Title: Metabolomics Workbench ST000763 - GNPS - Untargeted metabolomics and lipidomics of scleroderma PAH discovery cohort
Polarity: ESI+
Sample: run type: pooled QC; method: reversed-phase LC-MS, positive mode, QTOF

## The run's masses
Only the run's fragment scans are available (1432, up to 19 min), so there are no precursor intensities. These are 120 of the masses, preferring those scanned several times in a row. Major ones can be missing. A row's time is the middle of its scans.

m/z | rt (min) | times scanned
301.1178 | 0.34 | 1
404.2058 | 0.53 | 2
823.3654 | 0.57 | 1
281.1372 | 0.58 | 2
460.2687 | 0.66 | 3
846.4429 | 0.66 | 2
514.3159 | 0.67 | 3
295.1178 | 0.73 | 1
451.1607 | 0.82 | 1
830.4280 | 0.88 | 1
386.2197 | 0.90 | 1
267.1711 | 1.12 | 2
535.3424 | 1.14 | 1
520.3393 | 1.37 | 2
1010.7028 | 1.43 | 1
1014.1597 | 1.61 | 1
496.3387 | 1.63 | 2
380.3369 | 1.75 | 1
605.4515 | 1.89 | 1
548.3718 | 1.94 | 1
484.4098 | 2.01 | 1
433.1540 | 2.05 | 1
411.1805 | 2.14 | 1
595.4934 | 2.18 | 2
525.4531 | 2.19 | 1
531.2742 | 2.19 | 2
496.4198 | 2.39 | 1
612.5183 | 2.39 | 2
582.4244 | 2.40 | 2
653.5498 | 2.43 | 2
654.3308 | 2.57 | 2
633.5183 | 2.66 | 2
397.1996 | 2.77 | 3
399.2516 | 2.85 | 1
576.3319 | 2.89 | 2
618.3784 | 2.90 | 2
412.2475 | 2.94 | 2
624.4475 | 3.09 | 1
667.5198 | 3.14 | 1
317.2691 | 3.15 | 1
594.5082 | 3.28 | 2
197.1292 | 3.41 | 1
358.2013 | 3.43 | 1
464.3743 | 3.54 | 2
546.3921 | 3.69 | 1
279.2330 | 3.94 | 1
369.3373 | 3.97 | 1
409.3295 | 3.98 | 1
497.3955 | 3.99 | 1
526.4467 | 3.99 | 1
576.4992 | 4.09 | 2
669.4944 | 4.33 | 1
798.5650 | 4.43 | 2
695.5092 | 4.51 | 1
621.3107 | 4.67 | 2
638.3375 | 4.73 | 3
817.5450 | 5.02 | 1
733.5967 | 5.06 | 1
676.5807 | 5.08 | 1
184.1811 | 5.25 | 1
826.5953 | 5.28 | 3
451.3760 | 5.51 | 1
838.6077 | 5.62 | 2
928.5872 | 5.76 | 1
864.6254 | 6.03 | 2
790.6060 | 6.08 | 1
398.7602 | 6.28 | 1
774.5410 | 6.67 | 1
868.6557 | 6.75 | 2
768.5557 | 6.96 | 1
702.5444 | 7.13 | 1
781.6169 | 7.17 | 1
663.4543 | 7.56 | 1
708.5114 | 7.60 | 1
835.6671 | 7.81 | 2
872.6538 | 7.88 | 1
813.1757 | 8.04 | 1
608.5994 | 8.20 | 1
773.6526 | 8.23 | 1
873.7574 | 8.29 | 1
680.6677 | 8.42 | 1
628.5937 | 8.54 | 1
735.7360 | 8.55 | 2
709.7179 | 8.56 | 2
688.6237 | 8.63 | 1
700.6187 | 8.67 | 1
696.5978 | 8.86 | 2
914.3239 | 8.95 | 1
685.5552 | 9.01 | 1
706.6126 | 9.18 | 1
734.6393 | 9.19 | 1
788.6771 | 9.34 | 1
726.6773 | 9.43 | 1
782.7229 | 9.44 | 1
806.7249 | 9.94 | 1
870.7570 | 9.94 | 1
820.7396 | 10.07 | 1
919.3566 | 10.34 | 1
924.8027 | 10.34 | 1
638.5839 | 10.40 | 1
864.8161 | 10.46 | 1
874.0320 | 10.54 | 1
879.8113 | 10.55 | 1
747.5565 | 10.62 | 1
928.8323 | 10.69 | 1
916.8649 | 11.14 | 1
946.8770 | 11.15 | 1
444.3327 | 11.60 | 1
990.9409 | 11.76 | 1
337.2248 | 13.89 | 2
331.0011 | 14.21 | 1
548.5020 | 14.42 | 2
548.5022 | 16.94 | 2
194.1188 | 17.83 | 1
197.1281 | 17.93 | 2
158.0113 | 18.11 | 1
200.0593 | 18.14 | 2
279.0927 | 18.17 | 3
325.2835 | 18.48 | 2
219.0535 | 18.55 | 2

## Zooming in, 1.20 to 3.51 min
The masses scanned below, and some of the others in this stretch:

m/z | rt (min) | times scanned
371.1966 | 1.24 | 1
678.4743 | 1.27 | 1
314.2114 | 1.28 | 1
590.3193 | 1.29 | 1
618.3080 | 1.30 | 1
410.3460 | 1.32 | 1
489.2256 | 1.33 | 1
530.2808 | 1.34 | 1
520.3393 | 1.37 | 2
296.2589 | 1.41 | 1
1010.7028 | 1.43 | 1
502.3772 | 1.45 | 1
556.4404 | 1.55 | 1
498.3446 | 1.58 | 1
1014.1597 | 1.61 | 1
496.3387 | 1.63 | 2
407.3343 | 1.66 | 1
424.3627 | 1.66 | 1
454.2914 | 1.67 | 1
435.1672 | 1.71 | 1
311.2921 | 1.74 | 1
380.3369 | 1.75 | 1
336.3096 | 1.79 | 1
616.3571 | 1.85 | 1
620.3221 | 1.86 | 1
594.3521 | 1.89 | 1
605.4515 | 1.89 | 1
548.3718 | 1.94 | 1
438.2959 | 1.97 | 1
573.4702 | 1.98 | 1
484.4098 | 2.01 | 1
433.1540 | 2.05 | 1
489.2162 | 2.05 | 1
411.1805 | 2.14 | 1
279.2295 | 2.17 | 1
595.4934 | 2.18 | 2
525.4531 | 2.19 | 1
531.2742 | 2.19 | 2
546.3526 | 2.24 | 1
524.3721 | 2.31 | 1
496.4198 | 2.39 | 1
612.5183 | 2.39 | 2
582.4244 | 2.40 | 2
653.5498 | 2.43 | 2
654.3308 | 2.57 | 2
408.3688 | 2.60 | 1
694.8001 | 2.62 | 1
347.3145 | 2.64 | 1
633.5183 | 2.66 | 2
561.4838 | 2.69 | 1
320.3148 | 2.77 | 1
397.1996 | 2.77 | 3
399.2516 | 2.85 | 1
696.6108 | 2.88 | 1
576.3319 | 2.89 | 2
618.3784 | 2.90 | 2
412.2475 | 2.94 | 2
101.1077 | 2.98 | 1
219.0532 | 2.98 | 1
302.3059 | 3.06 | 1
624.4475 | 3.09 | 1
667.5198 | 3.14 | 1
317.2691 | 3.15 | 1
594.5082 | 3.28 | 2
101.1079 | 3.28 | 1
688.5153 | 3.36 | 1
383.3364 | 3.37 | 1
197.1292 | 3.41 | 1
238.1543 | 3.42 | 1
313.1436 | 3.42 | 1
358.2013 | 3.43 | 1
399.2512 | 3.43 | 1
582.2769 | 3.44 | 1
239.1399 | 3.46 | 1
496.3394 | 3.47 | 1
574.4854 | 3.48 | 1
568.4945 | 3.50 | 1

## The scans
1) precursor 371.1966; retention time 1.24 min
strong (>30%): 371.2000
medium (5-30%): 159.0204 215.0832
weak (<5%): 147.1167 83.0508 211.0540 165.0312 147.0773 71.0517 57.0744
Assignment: Likely metal adduct ion. Confidence 0.51.

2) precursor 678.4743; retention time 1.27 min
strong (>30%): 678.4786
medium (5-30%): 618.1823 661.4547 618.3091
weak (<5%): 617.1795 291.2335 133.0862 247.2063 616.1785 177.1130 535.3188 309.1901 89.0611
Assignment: Composition C35H68NO11+; not identified further.

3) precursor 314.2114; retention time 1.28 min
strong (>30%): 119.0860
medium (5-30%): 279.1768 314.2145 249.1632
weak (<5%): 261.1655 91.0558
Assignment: Likely formula C20H24O2 ([M+NH4]+, ion C20H28NO2+). Confidence 0.79.
Assigned peaks:
  314.2145: precursor
  279.1768: C20H23O+ (H2O + NH3 lost)
  261.1655: C20H21+ (2 H2O + NH3 lost)
  249.1632: C19H21+
  119.0860: C9H11+

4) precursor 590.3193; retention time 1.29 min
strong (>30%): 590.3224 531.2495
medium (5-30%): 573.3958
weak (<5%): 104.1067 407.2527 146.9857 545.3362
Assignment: Likely the lipid LPC 22:6 (C30H50NO7P, [M+Na]+). Confidence 0.73.
Assigned peaks:
  590.3224: precursor
  531.2495: C27H41NaO7P+ (C3H9N lost)
  104.1067: C5H14NO+

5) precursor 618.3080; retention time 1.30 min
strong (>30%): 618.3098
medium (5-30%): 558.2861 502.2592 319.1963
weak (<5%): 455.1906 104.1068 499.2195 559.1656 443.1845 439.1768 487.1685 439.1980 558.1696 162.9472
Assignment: Mass differences fit C2H4O2 to 558.2861. Low-mass fragments fit 104.1068 C5H14NO+.

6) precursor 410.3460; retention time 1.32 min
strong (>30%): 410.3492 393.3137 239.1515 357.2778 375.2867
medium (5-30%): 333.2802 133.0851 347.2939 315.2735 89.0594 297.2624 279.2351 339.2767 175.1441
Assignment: Composition C21H48NO6+; not identified further. This scan alone may not settle the call.

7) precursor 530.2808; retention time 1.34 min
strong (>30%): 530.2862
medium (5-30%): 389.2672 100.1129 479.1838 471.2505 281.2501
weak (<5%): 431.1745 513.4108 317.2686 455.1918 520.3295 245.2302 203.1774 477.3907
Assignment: Low-mass fragments fit 100.1129 C6H14N+.

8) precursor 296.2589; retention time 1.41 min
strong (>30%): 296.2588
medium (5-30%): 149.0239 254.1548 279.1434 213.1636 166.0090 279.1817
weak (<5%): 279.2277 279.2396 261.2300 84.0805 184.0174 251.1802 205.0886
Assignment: Ion formula probably C18H34NO2+.

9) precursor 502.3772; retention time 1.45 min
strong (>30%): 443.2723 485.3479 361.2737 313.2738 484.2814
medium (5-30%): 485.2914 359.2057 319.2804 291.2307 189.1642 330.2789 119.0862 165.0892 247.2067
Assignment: Composition C27H52NO7+; not identified further.

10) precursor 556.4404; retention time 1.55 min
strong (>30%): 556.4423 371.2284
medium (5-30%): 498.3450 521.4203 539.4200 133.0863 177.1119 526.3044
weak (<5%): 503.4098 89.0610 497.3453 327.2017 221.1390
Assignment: [M+NH4]+ of C28H58O9; a weak lead is Octaethylene glycol monododecyl ether, CCCCCCCCCCCCOCCOCCOCCOCCOCCOCCOCCOCCO or something close to it. Confidence 0.60. Likely class: Organooxygen compounds.
Assigned peaks:
  556.4423: precursor
  539.4200: C28H59O9+ (NH3 lost)
  371.2284: C16H35O9+
  327.2017: C14H31O8+
  221.1390: C10H21O5+
  177.1119: C8H17O4+
  133.0863: C6H13O3+

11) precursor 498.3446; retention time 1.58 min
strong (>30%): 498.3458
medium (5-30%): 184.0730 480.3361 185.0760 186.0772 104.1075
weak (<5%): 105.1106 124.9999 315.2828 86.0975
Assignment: Ion formula probably C24H51NO7P+. What was isolated is the M+2 isotope of that ion. Confidence 0.76.

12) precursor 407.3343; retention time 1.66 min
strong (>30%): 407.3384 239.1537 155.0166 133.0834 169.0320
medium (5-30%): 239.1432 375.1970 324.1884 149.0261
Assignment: Ion formula probably C22H47O6+. This scan alone may not settle the call.

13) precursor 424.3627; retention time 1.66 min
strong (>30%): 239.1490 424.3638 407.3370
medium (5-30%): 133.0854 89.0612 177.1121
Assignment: Likely Laureth-5, CCCCCCCCCCCCOCCOCCOCCOCCOCCO or a close isomer (C22H46O6, [M+NH4]+). Confidence 0.78. Likely class: Organooxygen compounds.
Assigned peaks:
  424.3638: precursor
  407.3370: C22H47O6+ (NH3 lost)
  239.1490: C10H23O6+

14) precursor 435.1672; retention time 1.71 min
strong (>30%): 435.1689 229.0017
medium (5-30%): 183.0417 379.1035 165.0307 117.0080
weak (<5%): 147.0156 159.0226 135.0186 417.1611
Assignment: Ion formula probably C19H33O7P2+. This scan alone may not settle the call.

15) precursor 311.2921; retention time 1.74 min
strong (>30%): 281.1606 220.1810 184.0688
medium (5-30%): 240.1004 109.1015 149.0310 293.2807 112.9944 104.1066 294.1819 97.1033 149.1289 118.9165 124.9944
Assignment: Low-mass fragments fit 109.1015 C8H13+, 104.1066 C5H14NO+.

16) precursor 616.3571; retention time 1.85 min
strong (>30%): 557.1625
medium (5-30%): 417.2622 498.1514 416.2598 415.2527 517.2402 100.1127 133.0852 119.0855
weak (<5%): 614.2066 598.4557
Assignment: Low-mass fragments fit 119.0855 C9H11+, 100.1127 C6H14N+.

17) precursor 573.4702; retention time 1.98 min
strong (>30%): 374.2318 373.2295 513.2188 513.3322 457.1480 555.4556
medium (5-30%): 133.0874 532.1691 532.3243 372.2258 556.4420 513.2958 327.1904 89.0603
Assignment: Low-mass fragments fit 89.0603 C4H9O2+.

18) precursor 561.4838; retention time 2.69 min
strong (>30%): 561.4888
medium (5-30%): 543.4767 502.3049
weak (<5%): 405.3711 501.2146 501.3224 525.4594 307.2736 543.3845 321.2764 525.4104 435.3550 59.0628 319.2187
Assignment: Mass differences fit H2O to 543.4767.

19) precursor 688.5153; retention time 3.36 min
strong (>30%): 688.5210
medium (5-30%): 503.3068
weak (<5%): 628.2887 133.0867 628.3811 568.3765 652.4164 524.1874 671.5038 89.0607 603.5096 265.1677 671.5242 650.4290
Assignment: Low-mass fragments fit 133.0867 C6H13O3+, 89.0607 C4H9O2+.

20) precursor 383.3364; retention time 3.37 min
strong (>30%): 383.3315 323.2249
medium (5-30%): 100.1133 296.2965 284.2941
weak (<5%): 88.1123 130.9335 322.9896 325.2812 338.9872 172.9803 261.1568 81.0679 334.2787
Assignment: Low-mass fragments fit 100.1133 C6H14N+, 88.1123 C5H14N+.

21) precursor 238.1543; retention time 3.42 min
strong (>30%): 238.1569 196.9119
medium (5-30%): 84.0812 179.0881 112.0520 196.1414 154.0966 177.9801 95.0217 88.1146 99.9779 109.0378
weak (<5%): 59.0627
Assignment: Ion formula probably C12H20N3O2+. This scan alone may not settle the call.

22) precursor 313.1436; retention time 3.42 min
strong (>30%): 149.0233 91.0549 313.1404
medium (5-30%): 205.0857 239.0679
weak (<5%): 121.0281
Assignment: Likely Benzyl butyl phthalate, CCCCOC(=O)c1ccccc1C(=O)OCc1ccccc1 or a close isomer (C19H20O4, [M+H]+). Confidence 0.81.
Ranked candidates for C19H20O4 [M+H]+:
  45% Benzyl butyl phthalate, CCCCOC(=O)c1ccccc1C(=O)OCc1ccccc1
  55% other
Assigned peaks:
  205.0857: C12H13O3+
  149.0233: C8H5O3+
  121.0281: C7H5O2+
  91.0549: C7H7+

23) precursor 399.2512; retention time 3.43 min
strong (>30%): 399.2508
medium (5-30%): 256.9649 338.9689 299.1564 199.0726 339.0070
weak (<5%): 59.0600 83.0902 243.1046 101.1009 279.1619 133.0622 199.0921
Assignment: Ion formula probably C18H40O7P+.

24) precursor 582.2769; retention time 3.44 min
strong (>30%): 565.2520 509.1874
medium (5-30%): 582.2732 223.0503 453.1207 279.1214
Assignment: Ion formula probably C29H46NO7P2+. Confidence 0.59.
Assigned peaks:
  582.2732: precursor
  565.2520: C29H43O7P2+ (NH3 lost)
  509.1874: C25H35O7P2+ (C4H11N lost)
  223.0503: C4H17O6P2+

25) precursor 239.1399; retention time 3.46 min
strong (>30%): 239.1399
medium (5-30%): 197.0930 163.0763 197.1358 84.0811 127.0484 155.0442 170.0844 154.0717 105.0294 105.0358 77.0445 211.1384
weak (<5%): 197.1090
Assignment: Mass differences fit C3H6 to 197.0930. Low-mass fragments fit 84.0811 C5H10N+.

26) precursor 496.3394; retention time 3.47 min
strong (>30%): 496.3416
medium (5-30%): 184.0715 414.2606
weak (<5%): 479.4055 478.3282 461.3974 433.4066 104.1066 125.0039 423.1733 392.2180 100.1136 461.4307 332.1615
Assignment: Composition C24H51NO7P+; not identified further.

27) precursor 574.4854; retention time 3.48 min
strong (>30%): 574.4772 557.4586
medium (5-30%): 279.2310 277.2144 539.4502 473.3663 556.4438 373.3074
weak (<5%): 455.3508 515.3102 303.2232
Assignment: Mass differences fit NH3 to 557.4586, H2O + NH3 to 539.4502.

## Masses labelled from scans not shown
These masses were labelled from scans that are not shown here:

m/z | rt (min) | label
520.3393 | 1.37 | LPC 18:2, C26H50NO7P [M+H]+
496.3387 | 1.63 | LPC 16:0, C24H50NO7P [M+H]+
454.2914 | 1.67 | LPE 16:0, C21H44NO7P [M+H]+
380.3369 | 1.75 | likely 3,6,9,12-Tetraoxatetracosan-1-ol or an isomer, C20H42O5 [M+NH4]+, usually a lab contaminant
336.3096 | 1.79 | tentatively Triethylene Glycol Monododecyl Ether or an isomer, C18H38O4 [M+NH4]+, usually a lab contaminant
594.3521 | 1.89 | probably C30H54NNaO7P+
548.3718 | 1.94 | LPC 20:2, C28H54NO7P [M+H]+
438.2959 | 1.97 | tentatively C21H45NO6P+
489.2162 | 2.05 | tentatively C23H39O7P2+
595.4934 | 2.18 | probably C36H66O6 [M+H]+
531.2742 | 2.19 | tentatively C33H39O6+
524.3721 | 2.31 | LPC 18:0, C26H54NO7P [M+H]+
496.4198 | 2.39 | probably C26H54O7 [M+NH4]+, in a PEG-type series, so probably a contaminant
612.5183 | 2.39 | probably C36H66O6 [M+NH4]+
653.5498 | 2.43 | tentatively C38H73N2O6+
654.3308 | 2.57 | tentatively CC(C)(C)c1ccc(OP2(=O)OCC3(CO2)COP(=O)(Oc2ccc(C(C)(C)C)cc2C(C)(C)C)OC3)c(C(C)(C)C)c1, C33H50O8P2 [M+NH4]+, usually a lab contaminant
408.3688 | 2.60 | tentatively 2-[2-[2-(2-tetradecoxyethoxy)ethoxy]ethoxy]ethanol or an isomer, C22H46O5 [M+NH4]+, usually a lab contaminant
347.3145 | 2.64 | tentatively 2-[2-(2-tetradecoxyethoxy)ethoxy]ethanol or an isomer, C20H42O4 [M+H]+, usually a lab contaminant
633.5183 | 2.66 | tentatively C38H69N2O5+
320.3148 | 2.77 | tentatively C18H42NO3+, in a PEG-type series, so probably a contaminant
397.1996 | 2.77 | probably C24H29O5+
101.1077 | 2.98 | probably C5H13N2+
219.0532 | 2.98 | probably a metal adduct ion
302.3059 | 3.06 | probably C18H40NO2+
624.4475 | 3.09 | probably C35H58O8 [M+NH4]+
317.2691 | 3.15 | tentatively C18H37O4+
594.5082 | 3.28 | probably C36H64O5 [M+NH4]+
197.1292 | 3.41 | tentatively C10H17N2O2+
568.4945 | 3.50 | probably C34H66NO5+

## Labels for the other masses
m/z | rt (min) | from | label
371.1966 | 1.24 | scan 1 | probably a metal adduct ion
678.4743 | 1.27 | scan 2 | probably C35H68NO11+
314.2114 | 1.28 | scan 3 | probably C20H24O2 [M+NH4]+
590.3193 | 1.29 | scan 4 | likely LPC 22:6, C30H50NO7P [M+Na]+
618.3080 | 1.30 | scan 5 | no label
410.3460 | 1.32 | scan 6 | probably C21H48NO6+
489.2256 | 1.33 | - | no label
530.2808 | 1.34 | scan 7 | no label
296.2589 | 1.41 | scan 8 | tentatively C18H34NO2+
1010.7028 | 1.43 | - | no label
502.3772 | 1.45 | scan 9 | probably C27H52NO7+
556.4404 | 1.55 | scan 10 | tentatively Octaethylene glycol monododecyl ether or an isomer, C28H58O9 [M+NH4]+, usually a lab contaminant
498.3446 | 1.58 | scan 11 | perhaps an isotope peak of C24H51NO7P+
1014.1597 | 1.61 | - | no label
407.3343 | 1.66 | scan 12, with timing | probably [M+H]+ of the molecule that gives 424.3627 (likely Laureth-5 or an isomer), usually a lab contaminant
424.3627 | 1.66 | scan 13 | likely Laureth-5 or an isomer, C22H46O6 [M+NH4]+, usually a lab contaminant
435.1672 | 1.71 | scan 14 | tentatively C19H33O7P2+
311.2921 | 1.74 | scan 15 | no label
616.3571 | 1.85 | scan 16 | no label
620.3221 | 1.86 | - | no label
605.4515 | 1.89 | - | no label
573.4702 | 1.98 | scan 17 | no label
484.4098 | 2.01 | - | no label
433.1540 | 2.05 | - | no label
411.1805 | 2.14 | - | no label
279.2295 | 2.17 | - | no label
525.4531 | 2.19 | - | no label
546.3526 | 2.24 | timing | probably [M+Na]+ of the molecule that gives 524.3721 (LPC 18:0)
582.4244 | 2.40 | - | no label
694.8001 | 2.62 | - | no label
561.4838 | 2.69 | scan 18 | no label
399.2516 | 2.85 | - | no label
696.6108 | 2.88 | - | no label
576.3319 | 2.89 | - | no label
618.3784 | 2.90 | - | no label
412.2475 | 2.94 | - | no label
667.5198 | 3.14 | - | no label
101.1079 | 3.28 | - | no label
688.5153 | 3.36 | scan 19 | no label
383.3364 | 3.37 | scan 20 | no label
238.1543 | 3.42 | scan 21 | tentatively C12H20N3O2+
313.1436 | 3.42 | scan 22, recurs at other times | likely Benzyl butyl phthalate or an isomer, C19H20O4 [M+H]+, usually a lab contaminant (perhaps background, or a peak's tail)
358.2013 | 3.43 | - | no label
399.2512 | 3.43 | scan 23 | tentatively C18H40O7P+
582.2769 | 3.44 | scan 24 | tentatively C29H46NO7P2+
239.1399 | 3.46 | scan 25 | no label
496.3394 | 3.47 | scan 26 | probably C24H51NO7P+
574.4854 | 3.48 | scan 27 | no label

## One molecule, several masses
- At 1.66 min, 2 masses probably come from one molecule, likely Laureth-5 or an isomer (C22H46O6), usually a lab contaminant: 424.3627 [M+NH4]+ and 407.3343 [M+H]+.
- At 2.31 min, 2 masses probably come from one molecule, LPC 18:0 (C26H54NO7P): 524.3721 [M+H]+ and 546.3526 [M+Na]+.